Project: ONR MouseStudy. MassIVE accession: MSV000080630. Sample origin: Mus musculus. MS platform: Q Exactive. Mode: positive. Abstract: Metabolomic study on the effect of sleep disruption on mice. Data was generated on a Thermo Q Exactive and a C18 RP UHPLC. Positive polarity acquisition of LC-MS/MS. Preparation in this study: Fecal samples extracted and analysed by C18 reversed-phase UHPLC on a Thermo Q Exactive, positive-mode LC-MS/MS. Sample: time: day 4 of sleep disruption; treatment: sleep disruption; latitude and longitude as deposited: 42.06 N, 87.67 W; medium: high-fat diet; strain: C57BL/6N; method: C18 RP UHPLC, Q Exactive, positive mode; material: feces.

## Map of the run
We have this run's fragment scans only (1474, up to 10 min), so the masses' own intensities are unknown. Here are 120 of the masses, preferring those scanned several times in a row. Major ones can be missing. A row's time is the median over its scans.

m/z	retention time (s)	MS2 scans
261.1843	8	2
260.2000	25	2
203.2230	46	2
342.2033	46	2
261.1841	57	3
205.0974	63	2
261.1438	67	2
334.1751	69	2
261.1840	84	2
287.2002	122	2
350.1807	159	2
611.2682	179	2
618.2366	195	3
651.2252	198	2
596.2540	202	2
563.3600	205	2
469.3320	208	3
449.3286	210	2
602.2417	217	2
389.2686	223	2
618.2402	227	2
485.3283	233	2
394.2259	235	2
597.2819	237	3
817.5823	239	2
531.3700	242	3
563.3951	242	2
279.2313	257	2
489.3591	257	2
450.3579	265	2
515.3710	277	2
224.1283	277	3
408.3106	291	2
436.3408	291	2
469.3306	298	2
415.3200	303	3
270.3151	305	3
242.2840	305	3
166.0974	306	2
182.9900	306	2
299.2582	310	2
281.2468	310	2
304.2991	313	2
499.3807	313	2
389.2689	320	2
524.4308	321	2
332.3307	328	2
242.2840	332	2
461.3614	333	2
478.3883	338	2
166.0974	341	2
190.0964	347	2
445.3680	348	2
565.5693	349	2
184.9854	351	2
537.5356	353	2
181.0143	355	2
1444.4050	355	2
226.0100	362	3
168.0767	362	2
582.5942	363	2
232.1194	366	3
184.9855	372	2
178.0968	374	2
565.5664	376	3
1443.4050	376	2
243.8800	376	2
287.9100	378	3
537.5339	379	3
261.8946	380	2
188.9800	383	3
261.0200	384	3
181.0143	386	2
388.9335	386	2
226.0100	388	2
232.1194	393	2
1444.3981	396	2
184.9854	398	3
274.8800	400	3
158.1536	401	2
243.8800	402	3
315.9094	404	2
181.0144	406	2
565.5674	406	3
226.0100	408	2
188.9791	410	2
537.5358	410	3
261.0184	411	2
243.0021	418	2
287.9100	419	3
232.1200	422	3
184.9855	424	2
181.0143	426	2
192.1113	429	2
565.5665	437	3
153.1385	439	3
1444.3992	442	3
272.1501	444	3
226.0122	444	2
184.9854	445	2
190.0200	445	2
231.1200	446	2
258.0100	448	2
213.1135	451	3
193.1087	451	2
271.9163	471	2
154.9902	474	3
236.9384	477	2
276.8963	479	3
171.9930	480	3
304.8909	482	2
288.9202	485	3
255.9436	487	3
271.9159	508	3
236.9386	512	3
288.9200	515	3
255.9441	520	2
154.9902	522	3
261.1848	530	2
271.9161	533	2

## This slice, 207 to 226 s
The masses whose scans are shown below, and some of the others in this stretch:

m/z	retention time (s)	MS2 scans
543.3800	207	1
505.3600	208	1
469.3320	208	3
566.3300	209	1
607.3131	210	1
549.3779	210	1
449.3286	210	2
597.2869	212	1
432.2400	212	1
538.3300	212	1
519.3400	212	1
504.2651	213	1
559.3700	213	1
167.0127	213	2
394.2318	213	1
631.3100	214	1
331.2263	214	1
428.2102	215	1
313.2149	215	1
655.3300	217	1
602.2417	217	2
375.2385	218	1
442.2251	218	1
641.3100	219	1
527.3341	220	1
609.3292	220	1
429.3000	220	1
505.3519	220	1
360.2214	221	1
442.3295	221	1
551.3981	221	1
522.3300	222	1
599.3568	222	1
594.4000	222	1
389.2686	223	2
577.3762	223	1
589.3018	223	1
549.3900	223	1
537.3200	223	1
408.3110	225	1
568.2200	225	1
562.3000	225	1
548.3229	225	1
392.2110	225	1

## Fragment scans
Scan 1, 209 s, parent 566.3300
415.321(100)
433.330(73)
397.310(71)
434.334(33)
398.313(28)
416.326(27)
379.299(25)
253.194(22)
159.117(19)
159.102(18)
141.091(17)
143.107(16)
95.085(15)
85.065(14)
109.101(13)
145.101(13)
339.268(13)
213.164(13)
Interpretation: Ion formula probably C27H52NO9S+.

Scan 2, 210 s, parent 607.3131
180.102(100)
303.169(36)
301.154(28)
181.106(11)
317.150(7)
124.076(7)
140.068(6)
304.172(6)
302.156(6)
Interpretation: Ion formula probably C33H43N4O7+. Estimated probability 0.89. Likely class: Tetrapyrroles and derivatives.
Assigned peaks:
  317.150: C17H21N2O4+
  303.169: C17H23N2O3+
  301.154: C17H21N2O3+
  180.102: C10H14NO2+
  124.076: C7H10NO+

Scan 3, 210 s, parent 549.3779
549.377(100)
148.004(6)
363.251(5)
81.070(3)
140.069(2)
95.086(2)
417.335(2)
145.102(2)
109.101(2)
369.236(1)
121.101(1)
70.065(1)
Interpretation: Precursor loses C5H8O4 to 417.335. By mass alone: 145.102 C11H13+, 121.101 C9H13+, 109.101 C8H13+, 95.086 C7H11+, 81.070 C6H9+, 70.065 C4H8N+. Possible markers: 70.065 (proline immonium). No confident formula. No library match.

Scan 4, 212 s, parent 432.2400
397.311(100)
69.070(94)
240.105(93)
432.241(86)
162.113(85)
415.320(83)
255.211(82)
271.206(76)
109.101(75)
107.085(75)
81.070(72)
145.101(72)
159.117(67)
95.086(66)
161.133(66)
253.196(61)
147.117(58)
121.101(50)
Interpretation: Ion formula probably C21H38NO6S+. Estimated probability 0.50.
Assigned peaks:
  432.241: C21H38NO6S+ precursor
  271.206: C19H27O+
  255.211: C19H27+
  253.196: C19H25+
  240.105: C12H18NO2S+ (C9H20O4 lost)
  162.113: C7H16NO3+
  161.133: C12H17+
  159.117: C12H15+
  147.117: C11H15+
  145.101: C11H13+
  121.101: C9H13+
  109.101: C8H13+
  107.085: C8H11+
  95.086: C7H11+
  81.070: C6H9+
  69.070: C5H9+

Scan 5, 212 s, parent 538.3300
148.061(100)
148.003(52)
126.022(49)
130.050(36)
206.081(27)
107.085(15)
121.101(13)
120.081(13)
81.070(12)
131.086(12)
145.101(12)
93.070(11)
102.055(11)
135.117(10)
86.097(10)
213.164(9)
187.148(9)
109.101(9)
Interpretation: By mass alone: 145.101 C11H13+, 135.117 C10H15+, 131.086 C10H11+, 130.050 C5H8NO3+, 121.101 C9H13+, 120.081 C8H10N+, 109.101 C8H13+, 107.085 C8H11+, 102.055 C4H8NO2+, 93.070 C7H9+, 86.097 C5H12N+, 81.070 C6H9+. Tentative formulas, best first: C29H49NO6P+, score 0.31. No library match.

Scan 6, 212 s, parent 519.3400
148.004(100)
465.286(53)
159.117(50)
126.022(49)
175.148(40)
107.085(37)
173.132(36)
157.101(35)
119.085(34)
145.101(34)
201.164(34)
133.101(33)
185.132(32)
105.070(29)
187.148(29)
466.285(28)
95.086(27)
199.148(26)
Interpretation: By mass alone: 173.132 C13H17+, 159.117 C12H15+, 157.101 C12H13+, 145.101 C11H13+, 133.101 C10H13+, 119.085 C9H11+, 107.085 C8H11+, 105.070 C8H9+, 95.086 C7H11+. No confident formula. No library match.

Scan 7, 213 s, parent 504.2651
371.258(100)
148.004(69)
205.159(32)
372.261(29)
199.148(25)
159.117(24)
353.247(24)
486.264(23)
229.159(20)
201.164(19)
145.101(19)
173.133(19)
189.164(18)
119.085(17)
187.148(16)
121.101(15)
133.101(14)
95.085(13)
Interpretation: Ion formula C24H42NO8S+; adduct and structure open. A better scan would help confirm this. Estimated probability 0.91.
Assigned peaks:
  229.159: C16H21O+
  205.159: C14H21O+
  201.164: C15H21+
  199.148: C15H19+
  189.164: C14H21+
  187.148: C14H19+
  173.133: C13H17+
  159.117: C12H15+
  145.101: C11H13+
  133.101: C10H13+
  121.101: C9H13+
  119.085: C9H11+
  95.085: C7H11+

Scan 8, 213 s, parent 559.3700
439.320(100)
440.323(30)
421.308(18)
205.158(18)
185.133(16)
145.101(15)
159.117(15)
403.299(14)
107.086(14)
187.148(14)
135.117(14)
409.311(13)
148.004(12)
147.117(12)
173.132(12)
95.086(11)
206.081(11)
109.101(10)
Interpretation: By mass alone: 159.117 C12H15+, 147.117 C11H15+, 145.101 C11H13+, 135.117 C10H15+, 109.101 C8H13+, 107.086 C8H11+, 95.086 C7H11+. No confident formula. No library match.

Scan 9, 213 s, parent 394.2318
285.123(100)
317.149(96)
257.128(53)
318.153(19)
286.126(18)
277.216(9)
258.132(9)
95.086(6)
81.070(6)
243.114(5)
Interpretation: Ion formula probably C20H32N3O5+. A better scan would help confirm this.

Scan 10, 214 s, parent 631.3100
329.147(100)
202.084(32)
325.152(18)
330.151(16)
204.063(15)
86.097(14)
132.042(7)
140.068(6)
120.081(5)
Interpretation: Ion formula probably C33H44N4NaO7+. Estimated probability 0.51.
Possible structures for C33H44N4O7 [M+Na]+ (probability):
  CCC1=C(C)C(Cc2[nH]c(Cc3[nH]c(CC4NC(=O)C(C)=C4CCO)c(C)c3CCC(=O)O)c(CCC(=O)O)c2C)NC1=O, p=0.25
  none of these, p=0.75
Assigned peaks:
  202.084: C10H13NNaO2+
  140.068: C5H11NNaO2+
  132.042: C6H7NNaO+
  120.081: C8H10N+
  86.097: C5H12N+

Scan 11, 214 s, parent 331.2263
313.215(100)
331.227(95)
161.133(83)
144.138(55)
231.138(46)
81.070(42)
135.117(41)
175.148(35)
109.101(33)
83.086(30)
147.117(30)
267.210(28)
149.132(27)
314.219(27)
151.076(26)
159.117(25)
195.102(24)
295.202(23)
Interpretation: C21H31O3+; most likely C21H30O3 as [M+H]+. No structure assigned. Estimated probability 0.77.
Assigned peaks:
  331.227: C21H31O3+ precursor
  313.215: C21H29O2+ (H2O lost)
  267.210: C20H27+ (CH2O2 + H2O lost)
  231.138: C15H19O2+ (C6H12O lost)
  195.102: C11H15O3+ (C10H16 lost)
  175.148: C13H19+ (C8H12O3 lost)
  161.133: C12H17+ (C9H14O3 lost)
  159.117: C12H15+ (C9H16O3 lost)
  151.076: C9H11O2+ (C12H20O lost)
  149.132: C11H17+ (C10H14O3 lost)
  147.117: C11H15+ (C10H16O3 lost)
  135.117: C10H15+ (C11H16O3 lost)
  109.101: C8H13+
  83.086: C6H11+
  81.070: C6H9+

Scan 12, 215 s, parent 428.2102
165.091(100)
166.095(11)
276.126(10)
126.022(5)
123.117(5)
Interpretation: C21H34NO6S+; most likely C21H33NO6S as [M+H]+. No structure assigned. Estimated probability 0.91.
Possible structures for C21H33NO6S [M+H]+ (probability):
  Cc1c(C)c2c(c(C)c1O)CCC(C)(CCCC(C)C(=O)NCCS(=O)(=O)O)O2 (in silico), p=0.23
  none of these, p=0.77
Assigned peaks:
  276.126: C12H22NO4S+ (C9H12O2 lost)
  165.091: C10H13O2+
  126.022: C2H8NO3S+
  123.117: C9H15+

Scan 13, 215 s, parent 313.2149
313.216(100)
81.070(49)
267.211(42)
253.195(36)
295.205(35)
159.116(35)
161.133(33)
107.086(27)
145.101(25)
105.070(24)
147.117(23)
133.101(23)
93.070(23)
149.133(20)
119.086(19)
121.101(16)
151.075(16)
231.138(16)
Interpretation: Appears at about the same time as scan 11, and the two masses fit one molecule, C21H30O3, as [M+H]+ there and [M+H-H2O]+ here. The ion is then C21H29O2+.
Assigned peaks:
  313.216: C21H29O2+ precursor
  295.205: C21H27O+ (H2O lost)
  267.211: C20H27+ (CH2O2 lost)
  253.195: C19H25+ (C2H4O2 lost)
  231.138: C15H19O2+ (C6H10 lost)
  161.133: C12H17+ (C9H12O2 lost)
  159.116: C12H15+ (C9H14O2 lost)
  151.075: C9H11O2+ (C12H18 lost)
  149.133: C11H17+ (C10H12O2 lost)
  147.117: C11H15+ (C10H14O2 lost)
  145.101: C11H13+ (C10H16O2 lost)
  133.101: C10H13+ (C11H16O2 lost)
  121.101: C9H13+ (C12H16O2 lost)
  119.086: C9H11+ (C12H18O2 lost)
  107.086: C8H11+
  105.070: C8H9+
  93.070: C7H9+
  81.070: C6H9+

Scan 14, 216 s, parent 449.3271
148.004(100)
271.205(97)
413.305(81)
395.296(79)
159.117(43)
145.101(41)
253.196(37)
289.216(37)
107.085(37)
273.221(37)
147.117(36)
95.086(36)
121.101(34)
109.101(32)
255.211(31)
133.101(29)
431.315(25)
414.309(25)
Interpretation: Ion formula probably C27H45O5+. A better scan would help confirm this. Estimated probability 0.70.
Assigned peaks:
  431.315: C27H43O4+ (H2O lost)
  413.305: C27H41O3+ (2 H2O lost)
  395.296: C27H39O2+ (3 H2O lost)
  289.216: C19H29O2+ (C8H16O3 lost)
  273.221: C19H29O+ (C8H16O4 lost)
  271.205: C19H27O+ (C8H18O4 lost)
  255.211: C19H27+ (C8H18O5 lost)
  159.117: C12H15+
  147.117: C11H15+
  145.101: C11H13+
  133.101: C10H13+
  121.101: C9H13+
  109.101: C8H13+
  107.085: C8H11+
  95.086: C7H11+

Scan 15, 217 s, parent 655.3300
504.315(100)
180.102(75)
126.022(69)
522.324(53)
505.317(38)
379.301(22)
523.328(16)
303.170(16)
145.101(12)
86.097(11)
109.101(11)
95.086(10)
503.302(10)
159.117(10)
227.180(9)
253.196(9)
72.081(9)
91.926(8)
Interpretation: By mass alone: 159.117 C12H15+, 145.101 C11H13+, 109.101 C8H13+, 95.086 C7H11+, 86.097 C5H12N+, 72.081 C4H10N+. No confident formula. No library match.

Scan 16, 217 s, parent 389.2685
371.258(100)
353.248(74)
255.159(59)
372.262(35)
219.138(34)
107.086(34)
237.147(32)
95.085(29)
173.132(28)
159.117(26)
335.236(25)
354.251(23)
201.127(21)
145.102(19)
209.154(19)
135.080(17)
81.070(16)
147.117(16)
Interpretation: Level 3: related to the [M+H-H2O]+ ion of a known compound, CC(CCC(=O)O)C1CCC2C3CC(=O)C4CC(O)CCC4(C)C3CCC12C, with +O (+15.9949 Da). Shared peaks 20, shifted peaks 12. Ion formula C24H37O4+. The scaffold is a hypothesis.
Assigned peaks:
  371.258: C24H35O3+ (H2O lost)
  353.248: C24H33O2+ (2 H2O lost)
  335.236: C24H31O+ (3 H2O lost)
  219.138: C14H19O2+ (C10H18O2 lost)
  201.127: C14H17O+ (C10H20O3 lost)
  173.132: C13H17+
  159.117: C12H15+
  147.117: C11H15+
  145.102: C11H13+
  135.080: C9H11O+
  107.086: C8H11+
  95.085: C7H11+

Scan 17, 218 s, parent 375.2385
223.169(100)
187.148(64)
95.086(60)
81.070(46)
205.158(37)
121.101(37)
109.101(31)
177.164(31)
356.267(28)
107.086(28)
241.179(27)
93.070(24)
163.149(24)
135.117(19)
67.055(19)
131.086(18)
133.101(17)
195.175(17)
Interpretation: Precursor loses C6H12O6 to 195.175. Tentative formulas, best first: C19H35O7+, score 0.57. Top candidate: [M+H]+ of C19H34O7. Under C19H35O7+: assigned ions: 241.179 C14H25O3+, 223.169 C14H23O2+, 205.158 C14H21O+, 195.175 C13H23O+, 187.148 C14H19+, 177.164 C13H21+, 163.149 C12H19+, 135.117 C10H15+, 133.101 C10H13+, 131.086 C10H11+, 121.101 C9H13+, 109.101 C8H13+, 107.086 C8H11+, 95.086 C7H11+, 93.070 C7H9+, 81.070 C6H9+, 67.055 C5H7+. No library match.

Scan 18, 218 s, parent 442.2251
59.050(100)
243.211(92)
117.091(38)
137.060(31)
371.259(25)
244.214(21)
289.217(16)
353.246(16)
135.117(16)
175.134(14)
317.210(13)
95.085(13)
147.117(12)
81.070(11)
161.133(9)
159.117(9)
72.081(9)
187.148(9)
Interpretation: Ion formula probably C22H36NO6S+. Estimated probability 0.65.
Assigned peaks:
  317.210: C20H29O3+ (C2H7NO3S lost)
  289.217: C19H29O2+ (C3H7NO4S lost)
  243.211: C18H27+ (C4H9NO6S lost)
  187.148: C14H19+
  175.134: C9H19O3+
  161.133: C12H17+
  159.117: C12H15+
  147.117: C11H15+
  137.060: C8H9O2+
  135.117: C10H15+
  117.091: C6H13O2+
  95.085: C7H11+
  81.070: C6H9+
  72.081: C4H10N+
  59.050: C3H7O+

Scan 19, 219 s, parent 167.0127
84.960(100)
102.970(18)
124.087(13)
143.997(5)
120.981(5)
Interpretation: Reads as inorganic or metal-containing ion. Estimated probability 0.80.

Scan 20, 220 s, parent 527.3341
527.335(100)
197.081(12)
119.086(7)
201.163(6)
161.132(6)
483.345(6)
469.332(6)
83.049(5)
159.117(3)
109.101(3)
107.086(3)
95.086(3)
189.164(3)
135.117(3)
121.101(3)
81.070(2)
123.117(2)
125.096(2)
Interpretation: Precursor loses CO2 to 483.345. By mass alone: 161.132 C12H17+, 159.117 C12H15+, 135.117 C10H15+, 123.117 C9H15+, 121.101 C9H13+, 119.086 C9H11+, 109.101 C8H13+, 107.086 C8H11+, 95.086 C7H11+, 81.070 C6H9+. No confident formula. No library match.

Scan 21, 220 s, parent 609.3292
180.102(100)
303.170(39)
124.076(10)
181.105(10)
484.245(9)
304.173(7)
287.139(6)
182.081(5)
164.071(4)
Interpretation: C33H45N4O7+; most likely C33H44N4O7 as [M+H]+. No structure assigned. Estimated probability 0.87.
Assigned peaks:
  484.245: C26H34N3O6+ (C7H11NO lost)
  303.170: C17H23N2O3+
  287.139: C16H19N2O3+
  182.081: C9H12NO3+
  180.102: C10H14NO2+
  164.071: C9H10NO2+
  124.076: C7H10NO+

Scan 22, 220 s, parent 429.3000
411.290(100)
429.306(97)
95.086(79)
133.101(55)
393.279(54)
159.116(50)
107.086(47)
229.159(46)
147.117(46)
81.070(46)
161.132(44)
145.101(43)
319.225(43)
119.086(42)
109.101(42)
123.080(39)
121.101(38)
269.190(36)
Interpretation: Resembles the [M+H-2H2O]+ spectrum of 3-Dehydrocholic acid (CC(CCC(=O)O)C1CCC2C3C(O)CC4CC(=O)CCC4(C)C3CC(O)C12C, m/z 371.2581); the precursor differs by +C3H6O. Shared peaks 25, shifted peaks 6. Ion formula C27H41O4+. The scaffold is a hypothesis.
Assigned peaks:
  411.290: C27H39O3+ (H2O lost)
  393.279: C27H37O2+ (2 H2O lost)
  319.225: C20H31O3+ (C7H10O lost)
  269.190: C19H25O+ (C8H16O3 lost)
  229.159: C16H21O+
  161.132: C12H17+
  159.116: C12H15+
  147.117: C11H15+
  145.101: C11H13+
  133.101: C10H13+
  123.080: C8H11O+
  121.101: C9H13+
  119.086: C9H11+
  109.101: C8H13+
  107.086: C8H11+
  95.086: C7H11+

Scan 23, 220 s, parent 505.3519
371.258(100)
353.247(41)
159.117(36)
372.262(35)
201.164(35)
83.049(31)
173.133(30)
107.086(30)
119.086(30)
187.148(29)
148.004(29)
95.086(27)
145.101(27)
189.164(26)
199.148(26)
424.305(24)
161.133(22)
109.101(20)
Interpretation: Ion formula C30H49O6+; adduct and structure open. Estimated probability 0.99.
Assigned peaks:
  371.258: C24H35O3+ (C6H14O3 lost)
  201.164: C15H21+
  199.148: C15H19+
  189.164: C14H21+
  187.148: C14H19+
  173.133: C13H17+
  161.133: C12H17+
  159.117: C12H15+
  145.101: C11H13+
  119.086: C9H11+
  109.101: C8H13+
  107.086: C8H11+
  95.086: C7H11+
  83.049: C5H7O+

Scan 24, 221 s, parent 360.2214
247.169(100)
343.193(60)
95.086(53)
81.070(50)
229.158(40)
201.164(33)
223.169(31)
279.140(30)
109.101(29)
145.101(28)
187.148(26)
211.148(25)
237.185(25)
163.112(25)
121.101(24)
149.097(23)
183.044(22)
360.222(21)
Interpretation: Ion formula probably C18H34NO4S+. Estimated probability 0.76.
Assigned peaks:
  360.222: C18H34NO4S+ precursor
  343.193: C18H31O4S+ (NH3 lost)
  279.140: C16H23O2S+
  247.169: C16H23O2+
  237.185: C15H25O2+ (C3H9NO2S lost)
  229.158: C16H21O+
  223.169: C14H23O2+ (C4H11NO2S lost)
  211.148: C16H19+
  201.164: C15H21+
  187.148: C14H19+
  163.112: C11H15O+
  149.097: C10H13O+
  145.101: C11H13+
  121.101: C9H13+
  109.101: C8H13+
  95.086: C7H11+
  81.070: C6H9+

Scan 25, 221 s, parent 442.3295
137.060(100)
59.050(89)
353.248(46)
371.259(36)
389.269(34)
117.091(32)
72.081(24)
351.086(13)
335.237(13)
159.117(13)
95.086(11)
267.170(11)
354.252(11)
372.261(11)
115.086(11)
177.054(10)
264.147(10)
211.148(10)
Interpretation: By mass alone: 159.117 C12H15+, 115.086 C5H11N2O+, 95.086 C7H11+, 72.081 C4H10N+, 59.050 C3H7O+. Tentative formulas, best first: C21H49NO6P+, score 0.22. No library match.

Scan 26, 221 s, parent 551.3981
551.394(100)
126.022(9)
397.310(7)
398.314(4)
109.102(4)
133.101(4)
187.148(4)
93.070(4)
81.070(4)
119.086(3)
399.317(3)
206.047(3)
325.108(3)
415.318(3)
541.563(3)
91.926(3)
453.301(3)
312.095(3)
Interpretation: By mass alone: 133.101 C10H13+, 119.086 C9H11+, 109.102 C8H13+, 93.070 C7H9+, 81.070 C6H9+. No confident formula. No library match.

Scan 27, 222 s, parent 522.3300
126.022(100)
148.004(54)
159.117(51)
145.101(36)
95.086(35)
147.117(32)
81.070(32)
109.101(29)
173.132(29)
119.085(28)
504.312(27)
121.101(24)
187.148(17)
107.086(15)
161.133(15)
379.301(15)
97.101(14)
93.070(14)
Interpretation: By mass alone: 173.132 C13H17+, 161.133 C12H17+, 159.117 C12H15+, 147.117 C11H15+, 145.101 C11H13+, 121.101 C9H13+, 119.085 C9H11+, 109.101 C8H13+, 107.086 C8H11+, 97.101 C7H13+, 95.086 C7H11+, 93.070 C7H9+, 81.070 C6H9+. No confident formula. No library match.

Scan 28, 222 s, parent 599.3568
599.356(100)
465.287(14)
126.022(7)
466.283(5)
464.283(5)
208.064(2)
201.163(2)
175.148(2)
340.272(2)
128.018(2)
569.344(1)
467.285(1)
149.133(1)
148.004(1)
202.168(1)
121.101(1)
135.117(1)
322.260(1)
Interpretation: C33H52NaO8+; most likely C33H52O8 as [M+Na]+. No structure assigned. This ion alone may not settle the call. Estimated probability 0.90.
Assigned peaks:
  599.356: C33H52NaO8+ precursor
  569.344: C32H50NaO7+ (CH2O lost)
  465.287: C26H41O7+ (C7H11NaO lost)
  340.272: C22H37NaO+•
  201.163: C15H21+
  175.148: C13H19+
  149.133: C11H17+
  135.117: C10H15+
  121.101: C9H13+

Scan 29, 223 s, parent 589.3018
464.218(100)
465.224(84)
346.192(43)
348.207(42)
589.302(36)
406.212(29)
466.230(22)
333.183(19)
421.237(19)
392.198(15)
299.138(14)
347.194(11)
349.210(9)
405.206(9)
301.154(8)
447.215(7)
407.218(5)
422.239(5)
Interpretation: C33H41N4O6+; most likely C33H40N4O6 as [M+H]+. No structure assigned. Estimated probability 0.82. Likely class: Tetrapyrroles and derivatives.
Possible structures for C33H40N4O6 [M+H]+ (probability):
  CC=C1C(=CC2=NC(=Cc3[nH]c(CC4NC(=O)C(CC)=C4C)c(C)c3CCC(=O)O)C(CCC(=O)O)=C2C)NC(=O)C1C (in silico), p=0.10
  none of these, p=0.90
Assigned peaks:
  589.302: C33H41N4O6+ precursor
  465.224: C28H33O6+ (C5H8N4 lost)
  464.218: C26H30N3O5+ (C7H11NO lost)
  447.215: C28H31O5+ (C5H10N4O lost)
  406.212: C24H28N3O3+ (C9H13NO3 lost)
  405.206: C26H29O4+ (C7H12N4O2 lost)
  348.207: C22H26N3O+
  346.192: C22H24N3O+
  301.154: C17H21N2O3+
  299.138: C17H19N2O3+

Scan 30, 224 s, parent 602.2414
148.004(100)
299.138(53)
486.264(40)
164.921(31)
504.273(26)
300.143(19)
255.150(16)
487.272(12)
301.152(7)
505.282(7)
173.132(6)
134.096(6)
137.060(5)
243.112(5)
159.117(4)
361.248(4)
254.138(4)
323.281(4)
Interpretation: C26H45NNaO9S2+; most likely C26H45NO9S2 as [M+Na]+. No structure assigned. Estimated probability 0.88.
Possible structures for C26H45NO9S2 [M+Na]+ (probability):
  Taurochenodeoxycholic acid 3-sulfate, CC(CCC(=O)NCCS(=O)(=O)O)C1CCC2C3C(O)CC4CC(OS(=O)(=O)O)CCC4(C)C3CCC12C, p=0.15
  Taurochenodeoxycholic acid 7-sulfate, CC(CCC(=O)NCCS(=O)(=O)O)C1CCC2C3C(OS(=O)(=O)O)CC4CC(O)CCC4(C)C3CCC12C, p=0.12
  taurodeoxycholic acid 3-sulfate, CC(CCC(=O)NCCS(=O)(=O)O)C1CCC2C3CCC4CC(OS(=O)(=O)O)CCC4(C)C3CC(O)C12C, p=0.07
  none of these, p=0.66
Assigned peaks:
  505.282: C25H45O8S+ (CNNaOS lost)
  504.273: C26H43NNaO5S+ (H2O4S lost)
  173.132: C13H17+
  159.117: C12H15+
  137.060: C8H9O2+
  134.096: C9H12N+

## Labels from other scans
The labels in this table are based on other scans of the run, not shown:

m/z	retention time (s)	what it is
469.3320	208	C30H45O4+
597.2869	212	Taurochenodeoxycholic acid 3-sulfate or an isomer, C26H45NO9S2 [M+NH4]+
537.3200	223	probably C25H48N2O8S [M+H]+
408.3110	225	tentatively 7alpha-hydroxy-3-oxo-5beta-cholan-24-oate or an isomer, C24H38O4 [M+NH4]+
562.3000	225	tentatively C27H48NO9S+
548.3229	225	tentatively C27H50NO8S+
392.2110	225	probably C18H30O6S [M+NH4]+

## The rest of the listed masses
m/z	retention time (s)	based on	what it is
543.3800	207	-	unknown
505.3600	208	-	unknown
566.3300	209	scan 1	tentatively C27H52NO9S+
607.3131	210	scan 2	tentatively C33H43N4O7+
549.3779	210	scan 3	unknown
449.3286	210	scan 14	tentatively C27H45O5+
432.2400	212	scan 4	tentatively C21H38NO6S+
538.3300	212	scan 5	unknown
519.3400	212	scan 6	unknown
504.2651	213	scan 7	probably C24H42NO8S+
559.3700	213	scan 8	unknown
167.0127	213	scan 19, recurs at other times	probably an inorganic or metal-containing ion (perhaps background, or a peak's tail)
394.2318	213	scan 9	tentatively C20H32N3O5+
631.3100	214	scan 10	tentatively C33H44N4NaO7+
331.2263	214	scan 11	probably C21H30O3 [M+H]+
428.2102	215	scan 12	probably C21H33NO6S [M+H]+
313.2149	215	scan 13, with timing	probably [M+H-H2O]+ of the molecule that gives 331.2263 (C21H30O3)
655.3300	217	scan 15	unknown
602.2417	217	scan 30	probably C26H45NO9S2 [M+Na]+
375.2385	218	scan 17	unknown
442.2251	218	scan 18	tentatively C22H36NO6S+
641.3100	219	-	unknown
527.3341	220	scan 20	unknown
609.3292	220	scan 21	probably C33H44N4O7 [M+H]+
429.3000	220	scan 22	C27H41O4+
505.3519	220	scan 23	C30H49O6+
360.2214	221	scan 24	tentatively C18H34NO4S+
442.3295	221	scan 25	unknown
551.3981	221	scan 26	unknown
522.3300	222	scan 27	unknown
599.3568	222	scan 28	probably C33H52O8 [M+Na]+
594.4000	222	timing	probably [M+NH4]+ of the molecule that gives 599.3568 (C33H52O8)
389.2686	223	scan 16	C24H37O4+
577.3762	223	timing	probably [M+H]+ of the molecule that gives 599.3568 (C33H52O8)
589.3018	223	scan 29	probably C33H40N4O6 [M+H]+
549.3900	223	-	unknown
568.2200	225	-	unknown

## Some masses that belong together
- At 214 s, 2 masses probably come from one molecule, C21H30O3: 331.2263 [M+H]+ and 313.2149 [M+H-H2O]+.
- At 222 s, 3 masses probably come from one molecule, C33H52O8: 599.3568 [M+Na]+, 577.3762 [M+H]+ and 594.4000 [M+NH4]+.